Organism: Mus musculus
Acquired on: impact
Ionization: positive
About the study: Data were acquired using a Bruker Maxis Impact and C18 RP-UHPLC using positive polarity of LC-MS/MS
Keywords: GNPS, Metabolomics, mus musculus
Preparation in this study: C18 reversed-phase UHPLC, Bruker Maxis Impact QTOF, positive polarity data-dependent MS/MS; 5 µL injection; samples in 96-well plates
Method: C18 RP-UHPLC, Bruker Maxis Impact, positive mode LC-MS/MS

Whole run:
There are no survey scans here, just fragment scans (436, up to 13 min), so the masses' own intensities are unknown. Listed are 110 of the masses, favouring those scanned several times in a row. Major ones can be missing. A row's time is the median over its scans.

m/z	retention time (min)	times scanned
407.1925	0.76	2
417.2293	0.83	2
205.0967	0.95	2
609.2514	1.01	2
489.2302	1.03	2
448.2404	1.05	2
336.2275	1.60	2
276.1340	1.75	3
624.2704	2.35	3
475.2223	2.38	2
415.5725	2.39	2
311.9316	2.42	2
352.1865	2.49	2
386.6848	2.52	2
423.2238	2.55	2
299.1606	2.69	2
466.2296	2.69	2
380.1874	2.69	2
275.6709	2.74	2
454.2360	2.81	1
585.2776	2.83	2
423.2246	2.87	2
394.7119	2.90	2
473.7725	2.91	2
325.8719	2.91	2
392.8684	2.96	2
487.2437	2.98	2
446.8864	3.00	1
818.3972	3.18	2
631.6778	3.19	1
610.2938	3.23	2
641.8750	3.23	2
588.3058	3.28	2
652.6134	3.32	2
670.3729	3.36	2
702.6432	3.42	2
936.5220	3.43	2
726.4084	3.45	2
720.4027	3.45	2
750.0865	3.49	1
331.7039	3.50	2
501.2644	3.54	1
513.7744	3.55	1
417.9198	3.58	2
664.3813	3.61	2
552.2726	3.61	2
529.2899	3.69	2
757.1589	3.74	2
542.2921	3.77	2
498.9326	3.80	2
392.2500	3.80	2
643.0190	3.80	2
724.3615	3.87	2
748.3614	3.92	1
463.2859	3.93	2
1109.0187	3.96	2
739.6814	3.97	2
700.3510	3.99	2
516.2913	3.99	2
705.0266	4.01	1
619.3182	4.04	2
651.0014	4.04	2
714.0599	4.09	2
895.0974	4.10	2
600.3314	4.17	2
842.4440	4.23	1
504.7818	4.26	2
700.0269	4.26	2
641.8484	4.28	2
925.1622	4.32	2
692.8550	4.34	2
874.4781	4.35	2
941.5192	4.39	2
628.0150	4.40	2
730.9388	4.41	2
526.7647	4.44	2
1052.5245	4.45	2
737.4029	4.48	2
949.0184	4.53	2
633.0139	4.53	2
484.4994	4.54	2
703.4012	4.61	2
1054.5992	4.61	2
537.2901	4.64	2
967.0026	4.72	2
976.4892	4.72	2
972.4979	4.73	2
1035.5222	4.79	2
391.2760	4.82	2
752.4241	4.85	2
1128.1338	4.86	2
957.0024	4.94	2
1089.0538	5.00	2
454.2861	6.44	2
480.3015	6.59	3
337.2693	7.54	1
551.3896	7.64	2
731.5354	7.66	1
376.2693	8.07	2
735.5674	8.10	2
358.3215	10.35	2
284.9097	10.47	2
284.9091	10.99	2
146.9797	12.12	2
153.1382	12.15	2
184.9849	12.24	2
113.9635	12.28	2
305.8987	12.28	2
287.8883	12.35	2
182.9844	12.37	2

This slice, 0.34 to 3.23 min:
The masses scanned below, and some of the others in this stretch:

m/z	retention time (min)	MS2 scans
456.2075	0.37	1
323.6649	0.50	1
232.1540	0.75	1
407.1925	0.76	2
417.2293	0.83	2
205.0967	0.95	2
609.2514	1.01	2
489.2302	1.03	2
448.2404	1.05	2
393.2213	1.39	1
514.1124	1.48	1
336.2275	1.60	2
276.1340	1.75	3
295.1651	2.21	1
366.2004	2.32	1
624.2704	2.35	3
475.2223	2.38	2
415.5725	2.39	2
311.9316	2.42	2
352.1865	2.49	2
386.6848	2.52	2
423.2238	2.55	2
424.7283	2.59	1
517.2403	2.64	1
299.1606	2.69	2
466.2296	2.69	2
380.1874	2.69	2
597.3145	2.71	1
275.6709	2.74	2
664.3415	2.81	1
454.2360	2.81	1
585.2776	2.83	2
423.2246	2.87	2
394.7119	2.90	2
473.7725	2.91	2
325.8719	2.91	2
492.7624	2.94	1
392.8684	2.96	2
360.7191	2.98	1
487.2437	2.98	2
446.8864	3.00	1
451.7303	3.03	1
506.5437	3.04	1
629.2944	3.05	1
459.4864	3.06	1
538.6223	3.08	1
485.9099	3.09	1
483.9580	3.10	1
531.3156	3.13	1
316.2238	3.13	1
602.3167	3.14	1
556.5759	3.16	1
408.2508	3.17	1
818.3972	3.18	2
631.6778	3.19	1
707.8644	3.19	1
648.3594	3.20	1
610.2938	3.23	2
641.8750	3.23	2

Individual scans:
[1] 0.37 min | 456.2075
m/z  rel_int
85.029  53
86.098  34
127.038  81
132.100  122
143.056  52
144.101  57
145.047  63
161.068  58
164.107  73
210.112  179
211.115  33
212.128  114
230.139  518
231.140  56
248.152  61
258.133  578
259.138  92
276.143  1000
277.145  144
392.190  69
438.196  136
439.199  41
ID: Ion C18H34NO12+, likely [M+H]+ of C18H33NO12; structure open.
Peak assignments:
  m/z 438.196 C18H32NO11+
  m/z 392.190 C17H30NO9+
  m/z 276.143 C12H22NO6+
  m/z 258.133 C12H20NO5+
  m/z 230.139 C11H20NO4+
  m/z 212.128 C11H18NO3+
  m/z 210.112 C11H16NO3+
  m/z 164.107 C10H14NO+
  m/z 144.101 C7H14NO2+
  m/z 127.038 C6H7O3+
  m/z 85.029 C4H5O2+
Chance of each structure for C18H33NO12 [M+H]+:
  23% CC(C)CC(NCC1(O)OCC(O)C(OC2OC(CO)C(O)C(O)C2O)C1O)C(=O)O
  13% CC(C)CC(NCC1(O)OC(CO)C(OC2OC(CO)C(O)C(O)C2O)C1O)C(=O)O
  64% none of these

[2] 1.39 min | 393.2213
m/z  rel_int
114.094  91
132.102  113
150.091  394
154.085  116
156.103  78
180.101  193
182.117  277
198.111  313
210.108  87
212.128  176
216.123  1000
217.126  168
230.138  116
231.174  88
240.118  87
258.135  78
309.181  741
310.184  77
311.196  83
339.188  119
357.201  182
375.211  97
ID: Ion C17H33N2O8+, likely [M+H]+ of C17H32N2O8; structure open.
Peak assignments:
  m/z 375.211 C17H31N2O7+
  m/z 357.201 C17H29N2O6+
  m/z 311.196 C16H27N2O4+
  m/z 309.181 C16H25N2O4+
  m/z 231.174 C16H23O+
  m/z 230.138 C11H20NO4+
  m/z 216.123 C10H18NO4+
  m/z 212.128 C11H18NO3+
  m/z 198.111 C10H16NO3+
  m/z 182.117 C10H16NO2+
  m/z 180.101 C10H14NO2+
  m/z 154.085 C8H12NO2+
  m/z 150.091 C9H12NO+
  m/z 132.102 C6H14NO2+

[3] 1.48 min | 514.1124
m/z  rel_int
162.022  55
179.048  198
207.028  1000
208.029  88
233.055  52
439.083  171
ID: Best ion formula, uncertain: C20H24N3O11S+.
Peak assignments:
  m/z 439.083 C18H19N2O9S+
  m/z 233.055 C11H9N2O4+
  m/z 207.028 C10H7O5+
  m/z 162.022 C5H8NO3S+

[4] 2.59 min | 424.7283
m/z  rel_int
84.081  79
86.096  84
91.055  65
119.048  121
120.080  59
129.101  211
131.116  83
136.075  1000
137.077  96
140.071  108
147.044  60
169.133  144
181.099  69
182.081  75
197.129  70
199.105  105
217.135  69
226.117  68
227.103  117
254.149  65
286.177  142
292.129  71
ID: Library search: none. No confident formula. Low-mass fragments fit 140.071 C7H10NO2+, 91.055 C7H7+, 86.096 C5H12N+, 84.081 C5H10N+.

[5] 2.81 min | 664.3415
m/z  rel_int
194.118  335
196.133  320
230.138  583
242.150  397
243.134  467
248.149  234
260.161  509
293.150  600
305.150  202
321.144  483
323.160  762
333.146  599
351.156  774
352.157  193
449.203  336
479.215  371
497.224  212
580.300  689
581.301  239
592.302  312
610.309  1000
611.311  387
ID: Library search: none. No confident formula. Neutral losses: 3 H2O to 610.309.

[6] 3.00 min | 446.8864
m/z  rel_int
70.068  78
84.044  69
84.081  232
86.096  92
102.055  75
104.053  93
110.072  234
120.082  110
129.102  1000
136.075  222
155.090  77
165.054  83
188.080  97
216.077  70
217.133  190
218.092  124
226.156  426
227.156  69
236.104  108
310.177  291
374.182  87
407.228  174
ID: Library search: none. No confident formula. Low-mass fragments fit 120.082 C8H10N+, 102.055 C4H8NO2+, 86.096 C5H12N+, 84.081 C5H10N+.

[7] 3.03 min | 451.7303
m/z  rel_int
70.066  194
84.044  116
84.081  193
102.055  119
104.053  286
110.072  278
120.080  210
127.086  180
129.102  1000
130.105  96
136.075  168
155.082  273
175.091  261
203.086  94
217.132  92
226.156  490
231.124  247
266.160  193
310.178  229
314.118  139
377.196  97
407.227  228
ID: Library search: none. No confident formula. Low-mass fragments fit 120.080 C8H10N+, 102.055 C4H8NO2+, 84.081 C5H10N+, 84.044 C4H6NO+.

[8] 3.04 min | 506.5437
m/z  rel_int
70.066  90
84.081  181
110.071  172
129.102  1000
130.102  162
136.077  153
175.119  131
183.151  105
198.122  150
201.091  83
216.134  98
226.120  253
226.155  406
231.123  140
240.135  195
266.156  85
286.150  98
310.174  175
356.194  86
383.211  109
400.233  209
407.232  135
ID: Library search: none. No confident formula. Low-mass fragments fit 136.077 C8H10NO+, 84.081 C5H10N+, 70.066 C4H8N+.

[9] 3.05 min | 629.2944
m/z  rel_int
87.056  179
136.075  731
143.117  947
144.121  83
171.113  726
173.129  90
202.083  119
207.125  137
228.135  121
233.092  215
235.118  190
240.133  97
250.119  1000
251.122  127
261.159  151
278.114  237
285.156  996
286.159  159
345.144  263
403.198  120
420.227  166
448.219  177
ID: Ion C30H41N6O9+, likely [M+H]+ of C30H40N6O9; structure open. Class: Polypeptides.
Peak assignments:
  m/z 448.219 C21H30N5O6+
  m/z 278.114 C13H16N3O4+
  m/z 261.159 C15H21N2O2+
  m/z 250.119 C12H16N3O3+
  m/z 233.092 C12H13N2O3+
  m/z 228.135 C10H18N3O3+
  m/z 207.125 C10H15N4O+
  m/z 202.083 C7H12N3O4+
  m/z 173.129 C8H17N2O2+
  m/z 171.113 C8H15N2O2+
  m/z 143.117 C7H15N2O+
  m/z 136.075 C8H10NO+
  m/z 87.056 C3H7N2O+
Chance of each structure for C30H40N6O9 [M+H]+:
  12% CC(C)CC(NC(=O)CN)C(=O)NC(CC(N)=O)C(=O)NC(Cc1ccc(O)cc1)C(=O)NC(Cc1ccc(O)cc1)C(=O)O (in silico)
  88% none of these

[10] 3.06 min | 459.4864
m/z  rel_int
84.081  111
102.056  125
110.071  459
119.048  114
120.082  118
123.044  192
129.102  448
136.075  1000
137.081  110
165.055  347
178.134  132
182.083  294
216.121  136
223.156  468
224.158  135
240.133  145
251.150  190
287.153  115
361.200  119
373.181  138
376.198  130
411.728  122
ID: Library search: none. No confident formula. Low-mass fragments fit 120.082 C8H10N+, 102.056 C4H8NO2+, 84.081 C5H10N+.

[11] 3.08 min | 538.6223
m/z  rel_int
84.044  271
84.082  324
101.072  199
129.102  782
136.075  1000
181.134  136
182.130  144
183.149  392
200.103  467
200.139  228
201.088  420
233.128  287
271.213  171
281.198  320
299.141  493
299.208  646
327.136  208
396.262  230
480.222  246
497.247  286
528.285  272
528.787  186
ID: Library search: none. No confident formula. Low-mass fragments fit 101.072 C4H9N2O+, 84.082 C5H10N+, 84.044 C4H6NO+.

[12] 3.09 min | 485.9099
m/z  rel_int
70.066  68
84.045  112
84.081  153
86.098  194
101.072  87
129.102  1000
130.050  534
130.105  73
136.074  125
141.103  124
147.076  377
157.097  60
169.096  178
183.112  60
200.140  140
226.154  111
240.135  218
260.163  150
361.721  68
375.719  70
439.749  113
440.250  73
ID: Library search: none. No confident formula. Low-mass fragments fit 147.076 C5H11N2O3+, 141.103 C7H13N2O+, 130.050 C5H8NO3+, 86.098 C5H12N+, 84.081 C5H10N+, 84.045 C4H6NO+, 70.066 C4H8N+.

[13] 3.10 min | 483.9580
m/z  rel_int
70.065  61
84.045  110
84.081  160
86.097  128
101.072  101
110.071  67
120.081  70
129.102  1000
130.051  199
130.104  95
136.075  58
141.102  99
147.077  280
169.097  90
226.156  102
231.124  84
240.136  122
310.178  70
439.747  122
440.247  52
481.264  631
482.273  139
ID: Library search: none. No confident formula. Low-mass fragments fit 120.081 C8H10N+, 101.072 C4H9N2O+, 86.097 C5H12N+, 84.081 C5H10N+, 84.045 C4H6NO+, 70.065 C4H8N+.

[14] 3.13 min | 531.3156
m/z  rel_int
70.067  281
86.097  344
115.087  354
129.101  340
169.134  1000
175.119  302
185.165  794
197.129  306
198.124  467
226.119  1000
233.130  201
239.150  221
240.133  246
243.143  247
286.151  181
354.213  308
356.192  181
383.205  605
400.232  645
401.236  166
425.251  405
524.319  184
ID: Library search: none. No confident formula. Low-mass fragments fit 115.087 C5H11N2O+, 86.097 C5H12N+.

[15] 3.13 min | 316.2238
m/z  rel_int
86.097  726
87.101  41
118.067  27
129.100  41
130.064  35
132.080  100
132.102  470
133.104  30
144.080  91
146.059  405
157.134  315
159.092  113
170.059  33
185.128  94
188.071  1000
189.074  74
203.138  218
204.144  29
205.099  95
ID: Ion C15H30N3O4+, likely [M+H]+ of C15H29N3O4; structure open.
Peak assignments:
  m/z 203.138 C9H19N2O3+
  m/z 185.128 C9H17N2O2+
  m/z 159.092 C10H11N2+
  m/z 157.134 C8H17N2O+
  m/z 146.059 C9H8NO+
  m/z 144.080 C10H10N+
  m/z 132.102 C6H14NO2+
  m/z 132.080 C9H10N+
  m/z 86.097 C5H12N+
Chance of each structure for C15H29N3O4 [M+H]+:
  13% Leu-Ala-Leu, CC(C)CC(N)C(=O)NC(C)C(=O)NC(CC(C)C)C(=O)O
  4% Leu-Ala-Ile, CCC(C)C(NC(=O)C(C)NC(=O)C(N)CC(C)C)C(=O)O
  4% Ile-Ala-Leu, CCC(C)C(N)C(=O)NC(C)C(=O)NC(CC(C)C)C(=O)O
  3% Ile-Ala-Ile, CCC(C)C(N)C(=O)NC(C)C(=O)NC(C(=O)O)C(C)CC
  76% none of these

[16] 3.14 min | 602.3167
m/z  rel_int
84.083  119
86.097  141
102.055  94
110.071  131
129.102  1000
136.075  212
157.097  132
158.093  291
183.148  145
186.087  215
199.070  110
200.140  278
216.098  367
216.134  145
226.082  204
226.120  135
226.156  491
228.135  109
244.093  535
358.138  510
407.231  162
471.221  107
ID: Tentatively CC(C)CC(NC(=O)C(CC(C)C)NC(=O)C(CC(N)=O)NC(=O)C(CCC(=O)O)NC(=O)C(N)CC(N)=O)C(=O)O or a related isomer (C25H43N7O10, [M+H]+). This scan alone may not settle the call.
Peak assignments:
  m/z 358.138 C13H20N5O7+
  m/z 228.135 C10H18N3O3+
  m/z 226.156 C11H20N3O2+
  m/z 216.134 C9H18N3O3+
  m/z 200.140 C9H18N3O2+
  m/z 199.070 C8H11N2O4+
  m/z 186.087 C7H12N3O3+
  m/z 158.093 C6H12N3O2+
  m/z 157.097 C7H13N2O2+
  m/z 136.075 C8H10NO+
  m/z 129.102 C6H13N2O+
  m/z 110.071 C5H8N3+
  m/z 102.055 C4H8NO2+
  m/z 86.097 C5H12N+
Chance of each structure for C25H43N7O10 [M+H]+:
  16% CC(C)CC(NC(=O)C(CC(C)C)NC(=O)C(CC(N)=O)NC(=O)C(CCC(=O)O)NC(=O)C(N)CC(N)=O)C(=O)O
  84% none of these

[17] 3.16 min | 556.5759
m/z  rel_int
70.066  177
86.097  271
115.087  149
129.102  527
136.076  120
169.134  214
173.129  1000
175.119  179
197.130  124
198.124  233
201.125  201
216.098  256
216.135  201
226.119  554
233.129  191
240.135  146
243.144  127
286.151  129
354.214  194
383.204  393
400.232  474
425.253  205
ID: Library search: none. No confident formula. Low-mass fragments fit 115.087 C5H11N2O+, 86.097 C5H12N+, 70.066 C4H8N+.

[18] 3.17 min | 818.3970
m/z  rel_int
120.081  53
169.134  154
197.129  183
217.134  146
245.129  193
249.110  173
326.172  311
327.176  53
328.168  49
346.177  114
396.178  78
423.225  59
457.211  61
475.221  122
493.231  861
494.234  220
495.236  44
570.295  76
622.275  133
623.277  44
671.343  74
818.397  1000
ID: Ion C38H56N7O13+, likely [M+H]+ of C38H55N7O13; structure open.
Peak assignments:
  m/z 818.397 C38H56N7O13+ precursor
  m/z 245.129 C14H17N2O2+
  m/z 217.134 C13H17N2O+
  m/z 197.129 C10H17N2O2+
  m/z 169.134 C9H17N2O+
  m/z 120.081 C8H10N+
Chance of each structure for C38H55N7O13 [M+H]+:
  19% CC(C)C(NC(=O)C1CCCN1)C(=O)NC(CCC(=O)O)C(=O)N1CCCC1C(=O)NC(Cc1ccccc1)C(=O)NC(C(=O)NC(CCC(=O)O)C(=O)O)C(C)O (in silico)
  81% none of these

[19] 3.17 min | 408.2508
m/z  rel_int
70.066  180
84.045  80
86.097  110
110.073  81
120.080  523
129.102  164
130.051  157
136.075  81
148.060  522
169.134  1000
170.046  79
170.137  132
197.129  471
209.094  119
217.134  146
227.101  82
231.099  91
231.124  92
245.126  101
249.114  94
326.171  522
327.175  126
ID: Ion C21H34N3O5+, likely [M+H]+ of C21H33N3O5; structure open. This scan alone may not settle the call.
Peak assignments:
  m/z 326.171 C15H24N3O5+
  m/z 249.114 C14H17O4+
  m/z 231.124 C11H19O5+
  m/z 227.101 C10H15N2O4+
  m/z 217.134 C13H17N2O+
  m/z 209.094 C13H11N3+•
  m/z 197.129 C10H17N2O2+
  m/z 170.046 C7H8NO4+
  m/z 169.134 C9H17N2O+
  m/z 148.060 C5H10NO4+
  m/z 136.075 C8H10NO+
  m/z 130.051 C8H6N2+•
  m/z 129.102 C6H13N2O+
  m/z 120.080 C8H10N+
  m/z 86.097 C5H12N+
  m/z 84.045 C4H6NO+
  m/z 70.066 C4H8N+
Chance of each structure for C21H33N3O5 [M+H]+:
  10% Ile-Ile-Tyr, CCC(C)C(N)C(=O)NC(C(=O)NC(Cc1ccc(O)cc1)C(=O)O)C(C)CC
  6% Ile-Leu-Tyr, CCC(C)C(N)C(=O)NC(CC(C)C)C(=O)NC(Cc1ccc(O)cc1)C(=O)O
  5% Leu-Leu-Tyr, CC(C)CC(N)C(=O)NC(CC(C)C)C(=O)NC(Cc1ccc(O)cc1)C(=O)O
  4% Leu-Ile-Tyr, CCC(C)C(NC(=O)C(N)CC(C)C)C(=O)NC(Cc1ccc(O)cc1)C(=O)O
  75% none of these

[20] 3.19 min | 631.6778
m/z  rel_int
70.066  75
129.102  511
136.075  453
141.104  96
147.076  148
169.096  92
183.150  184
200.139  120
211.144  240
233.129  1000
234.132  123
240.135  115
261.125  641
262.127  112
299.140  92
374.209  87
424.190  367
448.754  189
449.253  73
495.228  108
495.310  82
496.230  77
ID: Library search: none. No confident formula.

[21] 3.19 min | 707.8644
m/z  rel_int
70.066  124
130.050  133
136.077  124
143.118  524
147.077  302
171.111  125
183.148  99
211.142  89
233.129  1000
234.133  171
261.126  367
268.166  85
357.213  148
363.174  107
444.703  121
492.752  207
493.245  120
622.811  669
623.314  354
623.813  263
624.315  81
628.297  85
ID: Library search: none. No confident formula. Low-mass fragments fit 130.050 C5H8NO3+, 70.066 C4H8N+.

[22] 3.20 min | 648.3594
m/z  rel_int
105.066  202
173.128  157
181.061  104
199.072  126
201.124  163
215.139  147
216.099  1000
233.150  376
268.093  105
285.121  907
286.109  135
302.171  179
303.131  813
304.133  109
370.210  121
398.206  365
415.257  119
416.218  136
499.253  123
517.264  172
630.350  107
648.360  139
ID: Ion C27H50N7O11+, likely [M+H]+ of C27H49N7O11; structure open.
Peak assignments:
  m/z 648.360 C27H50N7O11+ precursor
  m/z 630.350 C27H48N7O10+
  m/z 398.206 C17H28N5O6+
  m/z 370.210 C16H28N5O5+
  m/z 215.139 C10H19N2O3+
  m/z 201.124 C9H17N2O3+
  m/z 181.061 C8H9N2O3+
  m/z 173.128 C8H17N2O2+
  m/z 105.066 C3H9N2O2+

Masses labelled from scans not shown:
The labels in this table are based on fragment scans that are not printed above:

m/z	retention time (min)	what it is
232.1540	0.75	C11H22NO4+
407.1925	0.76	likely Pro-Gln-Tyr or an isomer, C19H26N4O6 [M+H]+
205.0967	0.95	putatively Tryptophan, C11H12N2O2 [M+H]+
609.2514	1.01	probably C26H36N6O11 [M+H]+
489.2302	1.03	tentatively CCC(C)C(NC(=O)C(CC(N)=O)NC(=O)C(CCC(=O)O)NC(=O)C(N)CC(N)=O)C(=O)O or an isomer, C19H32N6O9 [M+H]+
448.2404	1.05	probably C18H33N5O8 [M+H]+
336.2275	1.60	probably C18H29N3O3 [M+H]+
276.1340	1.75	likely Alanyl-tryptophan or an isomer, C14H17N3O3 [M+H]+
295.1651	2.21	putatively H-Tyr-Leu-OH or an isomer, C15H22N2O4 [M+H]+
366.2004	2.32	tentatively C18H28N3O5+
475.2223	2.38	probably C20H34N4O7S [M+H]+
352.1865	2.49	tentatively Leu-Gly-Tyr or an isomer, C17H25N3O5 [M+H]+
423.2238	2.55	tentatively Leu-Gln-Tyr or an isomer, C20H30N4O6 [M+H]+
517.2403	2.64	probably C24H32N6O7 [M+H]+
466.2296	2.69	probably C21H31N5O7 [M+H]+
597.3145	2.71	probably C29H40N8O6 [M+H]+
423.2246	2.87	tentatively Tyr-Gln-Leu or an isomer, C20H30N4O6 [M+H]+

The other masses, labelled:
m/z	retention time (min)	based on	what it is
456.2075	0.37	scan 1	probably C18H33NO12 [M+H]+
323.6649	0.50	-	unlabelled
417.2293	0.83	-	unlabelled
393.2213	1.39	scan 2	probably C17H32N2O8 [M+H]+
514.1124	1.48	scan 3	tentatively C20H24N3O11S+
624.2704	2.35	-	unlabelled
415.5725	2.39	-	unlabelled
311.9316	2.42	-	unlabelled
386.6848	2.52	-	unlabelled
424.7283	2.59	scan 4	unlabelled
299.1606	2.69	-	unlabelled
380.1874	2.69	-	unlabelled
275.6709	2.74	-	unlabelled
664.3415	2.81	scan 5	unlabelled
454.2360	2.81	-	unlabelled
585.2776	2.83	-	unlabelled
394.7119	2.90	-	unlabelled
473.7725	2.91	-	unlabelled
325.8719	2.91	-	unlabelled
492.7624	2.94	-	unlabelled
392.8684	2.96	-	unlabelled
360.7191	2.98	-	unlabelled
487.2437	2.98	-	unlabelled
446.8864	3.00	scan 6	unlabelled
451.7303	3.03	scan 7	unlabelled
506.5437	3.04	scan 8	unlabelled
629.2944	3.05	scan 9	probably C30H40N6O9 [M+H]+
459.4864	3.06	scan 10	unlabelled
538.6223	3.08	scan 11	unlabelled
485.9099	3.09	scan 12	unlabelled
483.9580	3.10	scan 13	unlabelled
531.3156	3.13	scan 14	unlabelled
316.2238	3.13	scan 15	probably C15H29N3O4 [M+H]+
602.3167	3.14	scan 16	tentatively CC(C)CC(NC(=O)C(CC(C)C)NC(=O)C(CC(N)=O)NC(=O)C(CCC(=O)O)NC(=O)C(N)CC(N)=O)C(=O)O or an isomer, C25H43N7O10 [M+H]+
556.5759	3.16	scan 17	unlabelled
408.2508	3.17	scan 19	probably C21H33N3O5 [M+H]+
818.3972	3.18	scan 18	probably C38H55N7O13 [M+H]+
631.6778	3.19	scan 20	unlabelled
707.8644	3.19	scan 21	unlabelled
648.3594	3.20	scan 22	probably C27H49N7O11 [M+H]+
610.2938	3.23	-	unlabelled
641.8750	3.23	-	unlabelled